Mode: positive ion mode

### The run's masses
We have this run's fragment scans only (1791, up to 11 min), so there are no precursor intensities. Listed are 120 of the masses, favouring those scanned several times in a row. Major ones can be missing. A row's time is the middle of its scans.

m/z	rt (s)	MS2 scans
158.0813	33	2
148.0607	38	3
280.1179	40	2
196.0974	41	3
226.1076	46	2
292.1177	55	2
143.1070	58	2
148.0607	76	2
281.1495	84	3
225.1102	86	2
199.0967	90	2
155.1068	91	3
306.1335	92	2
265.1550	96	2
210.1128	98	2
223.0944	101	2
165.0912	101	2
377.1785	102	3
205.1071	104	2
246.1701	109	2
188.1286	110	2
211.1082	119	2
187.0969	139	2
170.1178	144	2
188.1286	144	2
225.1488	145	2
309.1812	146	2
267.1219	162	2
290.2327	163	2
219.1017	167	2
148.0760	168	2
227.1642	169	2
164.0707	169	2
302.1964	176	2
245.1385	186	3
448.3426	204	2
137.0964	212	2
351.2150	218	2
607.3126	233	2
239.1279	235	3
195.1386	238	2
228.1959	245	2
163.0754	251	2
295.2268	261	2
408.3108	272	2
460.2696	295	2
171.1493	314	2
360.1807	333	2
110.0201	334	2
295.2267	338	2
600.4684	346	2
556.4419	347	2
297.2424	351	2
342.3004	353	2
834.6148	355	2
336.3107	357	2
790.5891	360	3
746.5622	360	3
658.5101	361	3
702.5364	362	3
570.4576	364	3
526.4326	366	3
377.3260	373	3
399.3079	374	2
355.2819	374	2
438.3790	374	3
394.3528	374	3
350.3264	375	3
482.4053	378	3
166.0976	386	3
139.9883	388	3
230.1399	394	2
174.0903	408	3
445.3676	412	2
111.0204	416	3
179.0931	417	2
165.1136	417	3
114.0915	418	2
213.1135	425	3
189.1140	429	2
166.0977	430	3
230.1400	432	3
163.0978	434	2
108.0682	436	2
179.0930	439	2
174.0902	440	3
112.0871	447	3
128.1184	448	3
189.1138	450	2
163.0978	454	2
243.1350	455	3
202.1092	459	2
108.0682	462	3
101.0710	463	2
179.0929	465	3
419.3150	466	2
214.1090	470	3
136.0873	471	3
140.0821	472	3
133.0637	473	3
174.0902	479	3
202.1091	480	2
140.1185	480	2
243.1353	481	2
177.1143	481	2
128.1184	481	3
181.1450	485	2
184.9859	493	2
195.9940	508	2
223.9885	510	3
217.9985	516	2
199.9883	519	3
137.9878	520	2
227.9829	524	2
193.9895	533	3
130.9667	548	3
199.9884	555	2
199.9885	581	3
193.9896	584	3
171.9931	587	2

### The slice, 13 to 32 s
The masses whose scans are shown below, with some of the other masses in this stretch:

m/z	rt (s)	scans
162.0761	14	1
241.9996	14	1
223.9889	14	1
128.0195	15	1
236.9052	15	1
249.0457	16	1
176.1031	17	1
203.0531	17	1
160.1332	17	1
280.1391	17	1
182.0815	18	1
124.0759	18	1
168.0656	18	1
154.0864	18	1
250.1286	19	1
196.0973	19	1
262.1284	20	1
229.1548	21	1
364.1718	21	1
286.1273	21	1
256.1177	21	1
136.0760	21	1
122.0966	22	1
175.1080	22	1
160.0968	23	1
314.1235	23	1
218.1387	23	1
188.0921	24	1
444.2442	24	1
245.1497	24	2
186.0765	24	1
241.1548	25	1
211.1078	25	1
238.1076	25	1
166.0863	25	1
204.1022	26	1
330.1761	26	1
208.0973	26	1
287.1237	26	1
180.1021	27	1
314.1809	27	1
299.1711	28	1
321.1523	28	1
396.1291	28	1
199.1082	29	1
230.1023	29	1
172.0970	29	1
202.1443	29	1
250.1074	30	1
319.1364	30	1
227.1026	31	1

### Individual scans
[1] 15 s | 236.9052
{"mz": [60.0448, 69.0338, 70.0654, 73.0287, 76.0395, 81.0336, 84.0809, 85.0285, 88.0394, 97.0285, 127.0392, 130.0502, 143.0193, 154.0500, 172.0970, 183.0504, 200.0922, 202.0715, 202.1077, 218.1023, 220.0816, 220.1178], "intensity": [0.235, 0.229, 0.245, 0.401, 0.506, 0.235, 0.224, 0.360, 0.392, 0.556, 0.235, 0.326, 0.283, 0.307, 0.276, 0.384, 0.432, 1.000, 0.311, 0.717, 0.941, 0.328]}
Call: Not annotated.

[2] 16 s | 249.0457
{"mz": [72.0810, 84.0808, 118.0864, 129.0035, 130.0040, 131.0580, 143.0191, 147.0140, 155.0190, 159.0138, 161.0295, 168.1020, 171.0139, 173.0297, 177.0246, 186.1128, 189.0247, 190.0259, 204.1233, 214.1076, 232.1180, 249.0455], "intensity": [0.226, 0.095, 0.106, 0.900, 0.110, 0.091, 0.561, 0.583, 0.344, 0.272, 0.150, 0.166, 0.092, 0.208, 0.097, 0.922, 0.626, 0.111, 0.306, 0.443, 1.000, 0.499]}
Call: Mass differences fit C2H4O2 to 189.0247.

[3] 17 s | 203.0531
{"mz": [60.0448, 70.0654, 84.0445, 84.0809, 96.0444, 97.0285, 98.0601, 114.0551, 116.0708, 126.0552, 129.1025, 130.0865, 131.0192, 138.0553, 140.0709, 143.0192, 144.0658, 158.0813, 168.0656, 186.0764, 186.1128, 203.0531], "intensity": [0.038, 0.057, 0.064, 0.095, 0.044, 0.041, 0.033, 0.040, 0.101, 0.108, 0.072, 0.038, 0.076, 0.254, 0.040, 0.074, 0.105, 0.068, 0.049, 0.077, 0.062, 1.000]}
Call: Low-mass fragments fit 138.0553 C7H8NO2+, 126.0552 C6H8NO2+, 98.0601 C5H8NO+, 96.0444 C5H6NO+, 84.0445 C4H6NO+, 60.0448 C2H6NO+. Possible markers: 84.0445 (glutamate or glutamine fragment).

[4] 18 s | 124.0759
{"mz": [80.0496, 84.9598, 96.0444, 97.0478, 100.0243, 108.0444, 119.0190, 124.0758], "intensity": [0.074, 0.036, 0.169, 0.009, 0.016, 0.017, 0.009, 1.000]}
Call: Likely formula C7H9NO ([M+H]+, ion C7H10NO+). Estimated probability 0.88.
Fragment ions: m/z 124.0758 C7H10NO+ (precursor); m/z 108.0444 C6H6NO+ (loss of CH4); m/z 96.0444 C5H6NO+ (loss of C2H4); m/z 80.0496 C5H6N+ (loss of C2H4O)

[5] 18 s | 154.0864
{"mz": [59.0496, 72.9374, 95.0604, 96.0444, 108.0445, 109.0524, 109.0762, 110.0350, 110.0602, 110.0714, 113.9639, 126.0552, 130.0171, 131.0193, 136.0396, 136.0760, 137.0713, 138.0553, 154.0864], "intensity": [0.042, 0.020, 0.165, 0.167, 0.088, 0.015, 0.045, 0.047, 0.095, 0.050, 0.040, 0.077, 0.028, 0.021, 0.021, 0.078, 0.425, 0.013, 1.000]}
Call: Ion formula probably C8H12NO2+.

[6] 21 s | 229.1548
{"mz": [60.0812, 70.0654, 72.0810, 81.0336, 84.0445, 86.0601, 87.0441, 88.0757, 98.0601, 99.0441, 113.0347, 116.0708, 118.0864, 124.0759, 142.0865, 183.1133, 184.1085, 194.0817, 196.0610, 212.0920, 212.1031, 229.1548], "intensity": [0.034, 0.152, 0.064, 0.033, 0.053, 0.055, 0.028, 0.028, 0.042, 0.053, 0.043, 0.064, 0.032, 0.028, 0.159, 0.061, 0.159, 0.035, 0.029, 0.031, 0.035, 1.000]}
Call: Ion formula probably C11H21N2O3+. Estimated probability 0.60.
Fragment ions: m/z 229.1548 C11H21N2O3+ (precursor); m/z 183.1133 C9H15N2O2+ (loss of C2H6O); m/z 142.0865 C7H12NO2+ (loss of C4H9NO); m/z 124.0759 C7H10NO+; m/z 118.0864 C5H12NO2+; m/z 116.0708 C5H10NO2+; m/z 113.0347 C4H5N2O2+; m/z 99.0441 C5H7O2+; m/z 98.0601 C5H8NO+; m/z 88.0757 C4H10NO+; m/z 87.0441 C4H7O2+; m/z 86.0601 C4H8NO+; m/z 84.0445 C4H6NO+; m/z 81.0336 C5H5O+; m/z 72.0810 C4H10N+; m/z 70.0654 C4H8N+; m/z 60.0812 C3H10N+

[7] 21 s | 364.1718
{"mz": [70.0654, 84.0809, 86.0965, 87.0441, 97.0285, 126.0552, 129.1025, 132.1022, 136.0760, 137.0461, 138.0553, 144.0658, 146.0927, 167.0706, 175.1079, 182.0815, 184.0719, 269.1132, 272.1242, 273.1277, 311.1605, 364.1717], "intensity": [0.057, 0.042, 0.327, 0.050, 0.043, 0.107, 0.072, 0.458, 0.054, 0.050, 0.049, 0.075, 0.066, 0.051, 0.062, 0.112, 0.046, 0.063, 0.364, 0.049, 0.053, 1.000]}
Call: Tentative formulas, best first: C14H26N3O8+ 0.65. If right, neutral C14H25N3O8, [M+H]+. Assuming C14H26N3O8+: assigned product ions: 272.1242 C11H18N3O5+, 269.1132 C12H17N2O5+, 184.0719 C7H10N3O3+, 182.0815 C9H12NO3+, 175.1079 C7H15N2O3+, 167.0706 C9H11O3+, 146.0927 C5H12N3O2+, 144.0658 C6H10NO3+, 138.0553 C7H8NO2+, 136.0760 C8H10NO+, 132.1022 C6H14NO2+, 129.1025 C6H13N2O+, 126.0552 C6H8NO2+, 97.0285 C5H5O2+, 87.0441 C4H7O2+, 86.0965 C5H12N+, 84.0809 C5H10N+, 70.0654 C4H8N+.

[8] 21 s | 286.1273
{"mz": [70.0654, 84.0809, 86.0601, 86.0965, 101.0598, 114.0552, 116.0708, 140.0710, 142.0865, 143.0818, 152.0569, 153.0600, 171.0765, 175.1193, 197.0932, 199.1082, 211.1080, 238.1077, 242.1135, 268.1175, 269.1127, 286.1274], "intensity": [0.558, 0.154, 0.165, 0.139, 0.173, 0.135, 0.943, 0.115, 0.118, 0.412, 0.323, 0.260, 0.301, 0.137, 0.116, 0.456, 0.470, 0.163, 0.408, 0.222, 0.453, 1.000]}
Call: Ion formula probably C11H21NNaO6+. Another ion of the same compound would help confirm this.

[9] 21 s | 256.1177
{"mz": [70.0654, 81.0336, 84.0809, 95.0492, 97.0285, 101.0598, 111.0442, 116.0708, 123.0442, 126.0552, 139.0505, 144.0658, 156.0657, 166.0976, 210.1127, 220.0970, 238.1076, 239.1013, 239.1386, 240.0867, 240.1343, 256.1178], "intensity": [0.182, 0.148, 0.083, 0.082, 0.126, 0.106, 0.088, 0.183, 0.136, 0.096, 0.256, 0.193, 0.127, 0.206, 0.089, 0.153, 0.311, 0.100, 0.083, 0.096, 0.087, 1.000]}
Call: Ion formula probably C12H18NO5+. Estimated probability 0.59.
Fragment ions: m/z 256.1178 C12H18NO5+ (precursor); m/z 240.0867 C11H14NO5+ (loss of CH4); m/z 238.1076 C12H16NO4+ (loss of H2O); m/z 220.0970 C12H14NO3+ (loss of 2 H2O); m/z 210.1127 C11H16NO3+ (loss of CH2O2); m/z 156.0657 C7H10NO3+; m/z 144.0658 C6H10NO3+; m/z 126.0552 C6H8NO2+; m/z 123.0442 C7H7O2+; m/z 116.0708 C5H10NO2+; m/z 111.0442 C6H7O2+; m/z 101.0598 C5H9O2+; m/z 97.0285 C5H5O2+; m/z 95.0492 C6H7O+; m/z 84.0809 C5H10N+; m/z 81.0336 C5H5O+; m/z 70.0654 C4H8N+

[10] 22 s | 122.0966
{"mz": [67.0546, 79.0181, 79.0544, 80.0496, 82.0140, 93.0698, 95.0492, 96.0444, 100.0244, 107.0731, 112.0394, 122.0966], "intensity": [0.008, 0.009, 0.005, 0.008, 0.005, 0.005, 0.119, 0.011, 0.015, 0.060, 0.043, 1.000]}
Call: Likely formula C8H11N ([M+H]+, ion C8H12N+).

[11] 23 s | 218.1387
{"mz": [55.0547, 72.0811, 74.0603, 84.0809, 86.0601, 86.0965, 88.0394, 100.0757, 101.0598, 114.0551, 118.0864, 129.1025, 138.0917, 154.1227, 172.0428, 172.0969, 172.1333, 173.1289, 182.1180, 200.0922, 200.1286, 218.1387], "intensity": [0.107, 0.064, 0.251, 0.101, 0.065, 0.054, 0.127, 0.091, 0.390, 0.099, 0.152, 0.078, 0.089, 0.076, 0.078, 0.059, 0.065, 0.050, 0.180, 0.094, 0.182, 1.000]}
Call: Composition C10H20NO4+; not identified further. Estimated probability 1.00.
Fragment ions: m/z 218.1387 C10H20NO4+ (precursor); m/z 200.1286 C10H18NO3+ (loss of H2O); m/z 182.1180 C10H16NO2+ (loss of 2 H2O); m/z 172.1333 C9H18NO2+ (loss of CH2O2); m/z 172.0969 C8H14NO3+ (loss of C2H6O); m/z 154.1227 C9H16NO+ (loss of CH2O2 + H2O); m/z 138.0917 C8H12NO+; m/z 118.0864 C5H12NO2+; m/z 114.0551 C5H8NO2+; m/z 101.0598 C5H9O2+; m/z 100.0757 C5H10NO+; m/z 88.0394 C3H6NO2+; m/z 86.0965 C5H12N+; m/z 86.0601 C4H8NO+; m/z 84.0809 C5H10N+; m/z 74.0603 C3H8NO+; m/z 72.0811 C4H10N+; m/z 55.0547 C4H7+

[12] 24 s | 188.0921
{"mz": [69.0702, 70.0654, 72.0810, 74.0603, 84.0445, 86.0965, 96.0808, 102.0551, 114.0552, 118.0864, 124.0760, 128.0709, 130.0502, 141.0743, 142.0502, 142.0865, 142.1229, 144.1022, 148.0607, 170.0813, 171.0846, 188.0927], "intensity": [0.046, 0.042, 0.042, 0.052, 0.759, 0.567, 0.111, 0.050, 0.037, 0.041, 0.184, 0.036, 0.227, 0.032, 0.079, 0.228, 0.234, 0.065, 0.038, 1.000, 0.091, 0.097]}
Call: Composition C8H14NO4+; not identified further. Estimated probability 0.98. Likely class: Carboxylic acids and derivatives.
Fragment ions: m/z 188.0927 C8H14NO4+ (precursor); m/z 170.0813 C8H12NO3+ (loss of H2O); m/z 144.1022 C7H14NO2+ (loss of CO2); m/z 142.0865 C7H12NO2+ (loss of CH2O2); m/z 142.0502 C6H8NO3+ (loss of C2H6O); m/z 130.0502 C5H8NO3+ (loss of C3H6O); m/z 124.0760 C7H10NO+ (loss of CH2O2 + H2O); m/z 118.0864 C5H12NO2+ (loss of C3H2O2); m/z 102.0551 C4H8NO2+ (loss of C4H6O2); m/z 96.0808 C6H10N+ (loss of C2H4O4); m/z 86.0965 C5H12N+; m/z 84.0445 C4H6NO+; m/z 74.0603 C3H8NO+; m/z 72.0810 C4H10N+; m/z 70.0654 C4H8N+; m/z 69.0702 C5H9+

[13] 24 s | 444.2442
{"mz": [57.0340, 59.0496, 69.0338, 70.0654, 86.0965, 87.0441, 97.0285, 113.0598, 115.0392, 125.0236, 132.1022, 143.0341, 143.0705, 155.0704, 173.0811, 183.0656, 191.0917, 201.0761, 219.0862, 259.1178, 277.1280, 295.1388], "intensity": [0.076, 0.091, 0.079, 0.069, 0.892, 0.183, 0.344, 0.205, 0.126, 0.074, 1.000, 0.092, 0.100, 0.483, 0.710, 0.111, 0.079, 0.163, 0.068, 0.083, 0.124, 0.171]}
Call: Tentative formulas, best first: C18H38NO11+ 0.76. Assuming C18H38NO11+: assigned ions: 295.1388 C12H23O8+, 219.0862 C9H15O6+, 201.0761 C9H13O5+, 191.0917 C8H15O5+, 183.0656 C9H11O4+, 173.0811 C8H13O4+, 155.0704 C8H11O3+, 143.0705 C7H11O3+, 143.0341 C6H7O4+, 125.0236 C6H5O3+, 115.0392 C5H7O3+, 113.0598 C6H9O2+, 97.0285 C5H5O2+, 87.0441 C4H7O2+, 69.0338 C4H5O+, 59.0496 C3H7O+, 57.0340 C3H5O+.

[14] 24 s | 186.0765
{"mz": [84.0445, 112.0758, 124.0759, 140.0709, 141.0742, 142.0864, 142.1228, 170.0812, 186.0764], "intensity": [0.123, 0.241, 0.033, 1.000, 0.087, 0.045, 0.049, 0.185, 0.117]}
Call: Composition C8H12NO4+; not identified further. Estimated probability 1.00.
Candidates for C8H11NO4 [M+H]+, with the chance of each: 1-(2-oxopropanoyl)pyrrolidine-2-carboxylic acid, CC(=O)C(=O)N1CCCC1C(=O)O 0.23; none of these 0.77
Fragment ions: m/z 186.0764 C8H12NO4+ (precursor); m/z 142.0864 C7H12NO2+ (loss of CO2); m/z 140.0709 C7H10NO2+ (loss of CH2O2); m/z 112.0758 C6H10NO+ (loss of C2H2O3); m/z 84.0445 C4H6NO+

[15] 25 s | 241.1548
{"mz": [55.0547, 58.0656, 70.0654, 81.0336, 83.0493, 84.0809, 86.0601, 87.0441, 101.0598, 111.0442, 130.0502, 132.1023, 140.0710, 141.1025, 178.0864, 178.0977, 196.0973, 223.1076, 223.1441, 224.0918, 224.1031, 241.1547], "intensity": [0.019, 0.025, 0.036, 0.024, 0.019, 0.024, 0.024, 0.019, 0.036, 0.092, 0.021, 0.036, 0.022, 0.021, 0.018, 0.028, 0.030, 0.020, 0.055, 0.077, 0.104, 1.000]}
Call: Ion formula probably C12H21N2O3+. A better scan would help confirm this. Estimated probability 0.88.
Fragment ions: m/z 241.1547 C12H21N2O3+ (precursor); m/z 223.1441 C12H19N2O2+ (loss of H2O); m/z 196.0973 C10H14NO3+ (loss of C2H7N); m/z 178.0864 C10H12NO2+; m/z 141.1025 C7H13N2O+; m/z 140.0710 C7H10NO2+; m/z 132.1023 C6H14NO2+; m/z 130.0502 C5H8NO3+; m/z 111.0442 C6H7O2+; m/z 101.0598 C5H9O2+; m/z 87.0441 C4H7O2+; m/z 86.0601 C4H8NO+; m/z 84.0809 C5H10N+; m/z 83.0493 C5H7O+; m/z 81.0336 C5H5O+; m/z 70.0654 C4H8N+; m/z 58.0656 C3H8N+; m/z 55.0547 C4H7+

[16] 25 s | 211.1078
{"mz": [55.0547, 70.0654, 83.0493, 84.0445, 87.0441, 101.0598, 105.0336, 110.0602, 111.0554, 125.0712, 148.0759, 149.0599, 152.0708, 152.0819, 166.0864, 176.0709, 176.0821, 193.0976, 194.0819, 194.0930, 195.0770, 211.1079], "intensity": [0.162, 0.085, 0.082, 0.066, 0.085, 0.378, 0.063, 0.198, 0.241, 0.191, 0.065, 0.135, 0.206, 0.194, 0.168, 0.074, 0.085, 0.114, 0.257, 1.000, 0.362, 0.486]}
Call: Ion formula probably C10H15N2O3+. Estimated probability 0.59.
Fragment ions: m/z 211.1079 C10H15N2O3+ (precursor); m/z 195.0770 C9H11N2O3+ (loss of CH4); m/z 194.0819 C10H12NO3+ (loss of NH3); m/z 193.0976 C10H13N2O2+ (loss of H2O); m/z 176.0709 C10H10NO2+ (loss of H2O + NH3); m/z 166.0864 C9H12NO2+ (loss of CH3NO); m/z 152.0708 C8H10NO2+ (loss of C2H5NO); m/z 149.0599 C9H9O2+ (loss of CH6N2O); m/z 148.0759 C9H10NO+ (loss of CH5NO2); m/z 125.0712 C6H9N2O+ (loss of C4H6O2); m/z 111.0554 C5H7N2O+; m/z 110.0602 C6H8NO+; m/z 105.0336 C7H5O+; m/z 101.0598 C5H9O2+; m/z 87.0441 C4H7O2+; m/z 84.0445 C4H6NO+; m/z 83.0493 C5H7O+; m/z 70.0654 C4H8N+; m/z 55.0547 C4H7+

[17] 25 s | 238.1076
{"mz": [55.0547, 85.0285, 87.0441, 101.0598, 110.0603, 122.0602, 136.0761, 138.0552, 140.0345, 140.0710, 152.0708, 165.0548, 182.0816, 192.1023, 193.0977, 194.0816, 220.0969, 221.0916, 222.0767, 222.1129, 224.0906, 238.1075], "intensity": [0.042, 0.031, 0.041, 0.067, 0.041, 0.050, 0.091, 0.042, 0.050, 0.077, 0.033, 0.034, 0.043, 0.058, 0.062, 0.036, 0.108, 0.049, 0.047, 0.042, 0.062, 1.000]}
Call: Composition C12H16NO4+; not identified further. Estimated probability 1.00.
Fragment ions: m/z 238.1075 C12H16NO4+ (precursor); m/z 222.0767 C11H12NO4+ (loss of CH4); m/z 220.0969 C12H14NO3+ (loss of H2O); m/z 194.0816 C10H12NO3+ (loss of C2H4O); m/z 192.1023 C11H14NO2+ (loss of CH2O2); m/z 182.0816 C9H12NO3+ (loss of C3H4O); m/z 165.0548 C9H9O3+ (loss of C3H7NO); m/z 152.0708 C8H10NO2+ (loss of C4H6O2); m/z 140.0710 C7H10NO2+ (loss of C5H6O2); m/z 140.0345 C6H6NO3+ (loss of C6H10O); m/z 138.0552 C7H8NO2+; m/z 136.0761 C8H10NO+; m/z 122.0602 C7H8NO+; m/z 110.0603 C6H8NO+; m/z 101.0598 C5H9O2+; m/z 87.0441 C4H7O2+; m/z 85.0285 C4H5O2+; m/z 55.0547 C4H7+

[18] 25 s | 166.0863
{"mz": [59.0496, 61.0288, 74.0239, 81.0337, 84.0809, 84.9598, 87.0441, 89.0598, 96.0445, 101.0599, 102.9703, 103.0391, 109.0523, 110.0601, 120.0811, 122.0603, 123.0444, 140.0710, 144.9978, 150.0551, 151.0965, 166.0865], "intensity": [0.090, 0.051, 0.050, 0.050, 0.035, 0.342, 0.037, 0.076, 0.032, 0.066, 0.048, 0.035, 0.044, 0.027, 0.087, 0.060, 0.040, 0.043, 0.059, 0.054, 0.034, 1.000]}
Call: Likely formula C9H11NO2 ([M+H]+, ion C9H12NO2+). Estimated probability 0.85.
Candidates, with the chance of each: Phenylalanine, NC(Cc1ccccc1)C(=O)O as [M+H]+ 0.46; Corbadrine, CC(N)C(O)c1ccc(O)c(O)c1 as [M+H-H2O]+ 0.03; none of these 0.51
Fragment ions: m/z 166.0865 C9H12NO2+ (precursor); m/z 150.0551 C8H8NO2+ (loss of CH4); m/z 140.0710 C7H10NO2+ (loss of C2H2); m/z 123.0444 C7H7O2+ (loss of C2H5N); m/z 122.0603 C7H8NO+ (loss of C2H4O); m/z 120.0811 C8H10N+ (loss of CH2O2); m/z 110.0601 C6H8NO+ (loss of C3H4O); m/z 109.0523 C6H7NO+•; m/z 101.0599 C5H9O2+ (loss of C4H3N); m/z 96.0445 C5H6NO+ (loss of C4H6O); m/z 87.0441 C4H7O2+ (loss of C5H5N); m/z 84.0809 C5H10N+ (loss of C4H2O2); m/z 81.0337 C5H5O+ (loss of C4H7NO); m/z 74.0239 C2H4NO2+ (loss of C7H8); m/z 61.0288 C2H5O2+; m/z 59.0496 C3H7O+

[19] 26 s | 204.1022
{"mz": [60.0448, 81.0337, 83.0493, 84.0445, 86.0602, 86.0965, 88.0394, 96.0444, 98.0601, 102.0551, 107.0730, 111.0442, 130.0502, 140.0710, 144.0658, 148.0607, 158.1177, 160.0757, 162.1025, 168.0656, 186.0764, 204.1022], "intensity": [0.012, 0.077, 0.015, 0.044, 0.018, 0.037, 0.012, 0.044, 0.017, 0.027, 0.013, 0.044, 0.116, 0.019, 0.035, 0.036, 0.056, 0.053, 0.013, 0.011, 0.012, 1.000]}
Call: Ion formula probably C12H14NO2+. A better scan would help confirm this. Estimated probability 0.83.
Fragment ions: m/z 204.1022 C12H14NO2+ (precursor); m/z 160.0757 C10H10NO+ (loss of C2H4O); m/z 140.0710 C7H10NO2+ (loss of C5H4); m/z 111.0442 C6H7O2+ (loss of C6H7N); m/z 107.0730 C7H9N+•; m/z 102.0551 C4H8NO2+; m/z 98.0601 C5H8NO+; m/z 96.0444 C5H6NO+; m/z 88.0394 C3H6NO2+; m/z 86.0602 C4H8NO+; m/z 84.0445 C4H6NO+; m/z 83.0493 C5H7O+; m/z 81.0337 C5H5O+; m/z 60.0448 C2H6NO+

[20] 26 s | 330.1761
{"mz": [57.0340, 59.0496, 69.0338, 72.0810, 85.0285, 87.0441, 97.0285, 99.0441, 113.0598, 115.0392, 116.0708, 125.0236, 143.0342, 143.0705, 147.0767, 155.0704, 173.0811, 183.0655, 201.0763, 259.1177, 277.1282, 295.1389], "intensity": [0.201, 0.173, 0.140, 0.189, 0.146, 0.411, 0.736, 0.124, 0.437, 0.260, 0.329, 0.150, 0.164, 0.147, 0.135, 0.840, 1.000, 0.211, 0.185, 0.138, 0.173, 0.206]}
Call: Composition C12H28NO9+; not identified further. Estimated probability 0.94.
Fragment ions: m/z 295.1389 C12H23O8+ (loss of H2O + NH3); m/z 277.1282 C12H21O7+ (loss of 2 H2O + NH3); m/z 259.1177 C12H19O6+; m/z 201.0763 C9H13O5+; m/z 183.0655 C9H11O4+; m/z 173.0811 C8H13O4+; m/z 155.0704 C8H11O3+; m/z 143.0705 C7H11O3+; m/z 143.0342 C6H7O4+; m/z 125.0236 C6H5O3+; m/z 115.0392 C5H7O3+; m/z 113.0598 C6H9O2+; m/z 99.0441 C5H7O2+; m/z 97.0285 C5H5O2+; m/z 87.0441 C4H7O2+; m/z 85.0285 C4H5O2+; m/z 69.0338 C4H5O+; m/z 59.0496 C3H7O+; m/z 57.0340 C3H5O+

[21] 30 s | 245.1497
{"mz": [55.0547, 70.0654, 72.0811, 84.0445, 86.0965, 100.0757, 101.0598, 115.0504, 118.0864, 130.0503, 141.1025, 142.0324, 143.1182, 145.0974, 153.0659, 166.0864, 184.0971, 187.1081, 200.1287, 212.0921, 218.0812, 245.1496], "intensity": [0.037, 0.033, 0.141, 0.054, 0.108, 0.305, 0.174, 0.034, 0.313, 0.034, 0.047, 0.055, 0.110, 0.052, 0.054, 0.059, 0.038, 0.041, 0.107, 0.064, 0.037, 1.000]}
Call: Ion formula probably C11H21N2O4+. Another ion of the same compound would help confirm this. Estimated probability 0.64.
Fragment ions: m/z 245.1496 C11H21N2O4+ (precursor); m/z 200.1287 C10H18NO3+ (loss of CH3NO); m/z 187.1081 C8H15N2O3+ (loss of C3H6O); m/z 184.0971 C9H14NO3+ (loss of C2H7NO); m/z 166.0864 C9H12NO2+; m/z 145.0974 C6H13N2O2+; m/z 143.1182 C7H15N2O+; m/z 141.1025 C7H13N2O+; m/z 130.0503 C5H8NO3+; m/z 118.0864 C5H12NO2+; m/z 115.0504 C4H7N2O2+; m/z 101.0598 C5H9O2+; m/z 100.0757 C5H10NO+; m/z 86.0965 C5H12N+; m/z 84.0445 C4H6NO+; m/z 72.0811 C4H10N+; m/z 70.0654 C4H8N+; m/z 55.0547 C4H7+

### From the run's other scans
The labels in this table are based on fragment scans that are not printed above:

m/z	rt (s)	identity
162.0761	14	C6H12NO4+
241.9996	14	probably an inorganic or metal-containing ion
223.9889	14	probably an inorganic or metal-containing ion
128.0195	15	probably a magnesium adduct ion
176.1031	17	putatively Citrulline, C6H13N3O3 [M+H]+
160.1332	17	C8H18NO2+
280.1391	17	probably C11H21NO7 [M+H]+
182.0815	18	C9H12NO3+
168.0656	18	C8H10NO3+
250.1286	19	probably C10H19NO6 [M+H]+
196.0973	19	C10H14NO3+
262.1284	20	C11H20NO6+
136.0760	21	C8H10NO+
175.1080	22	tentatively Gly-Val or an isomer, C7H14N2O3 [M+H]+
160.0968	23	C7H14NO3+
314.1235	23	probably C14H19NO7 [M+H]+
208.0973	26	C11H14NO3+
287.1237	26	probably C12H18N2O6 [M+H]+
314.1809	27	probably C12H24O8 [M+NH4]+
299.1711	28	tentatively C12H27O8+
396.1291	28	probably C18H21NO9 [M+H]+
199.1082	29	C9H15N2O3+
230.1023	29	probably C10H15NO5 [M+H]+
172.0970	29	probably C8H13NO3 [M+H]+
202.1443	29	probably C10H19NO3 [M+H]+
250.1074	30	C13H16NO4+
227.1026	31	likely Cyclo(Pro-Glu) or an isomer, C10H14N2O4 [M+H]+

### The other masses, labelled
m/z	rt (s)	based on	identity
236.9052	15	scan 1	no label
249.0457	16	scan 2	no label
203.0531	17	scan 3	no label
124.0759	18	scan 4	probably C7H9NO [M+H]+
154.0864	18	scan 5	tentatively C8H12NO2+
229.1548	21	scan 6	tentatively C11H21N2O3+
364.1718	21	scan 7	no label
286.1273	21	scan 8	tentatively C11H21NNaO6+
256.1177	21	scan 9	tentatively C12H18NO5+
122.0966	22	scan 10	probably C8H11N [M+H]+
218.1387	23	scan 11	C10H20NO4+
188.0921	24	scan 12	C8H14NO4+
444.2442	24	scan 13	no label
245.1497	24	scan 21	tentatively C11H21N2O4+
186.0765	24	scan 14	C8H12NO4+
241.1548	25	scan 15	tentatively C12H21N2O3+
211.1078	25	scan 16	tentatively C10H15N2O3+
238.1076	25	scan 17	C12H16NO4+
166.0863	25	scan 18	probably C9H11NO2 [M+H]+
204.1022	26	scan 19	tentatively C12H14NO2+
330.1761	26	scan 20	C12H28NO9+
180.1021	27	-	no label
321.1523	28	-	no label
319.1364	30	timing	probably [M+Na]+ of the molecule that gives 314.1809 (C12H24O8)

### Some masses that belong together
- At 27 s, 2 masses probably come from one molecule, C12H24O8: 314.1809 [M+NH4]+ and 319.1364 [M+Na]+.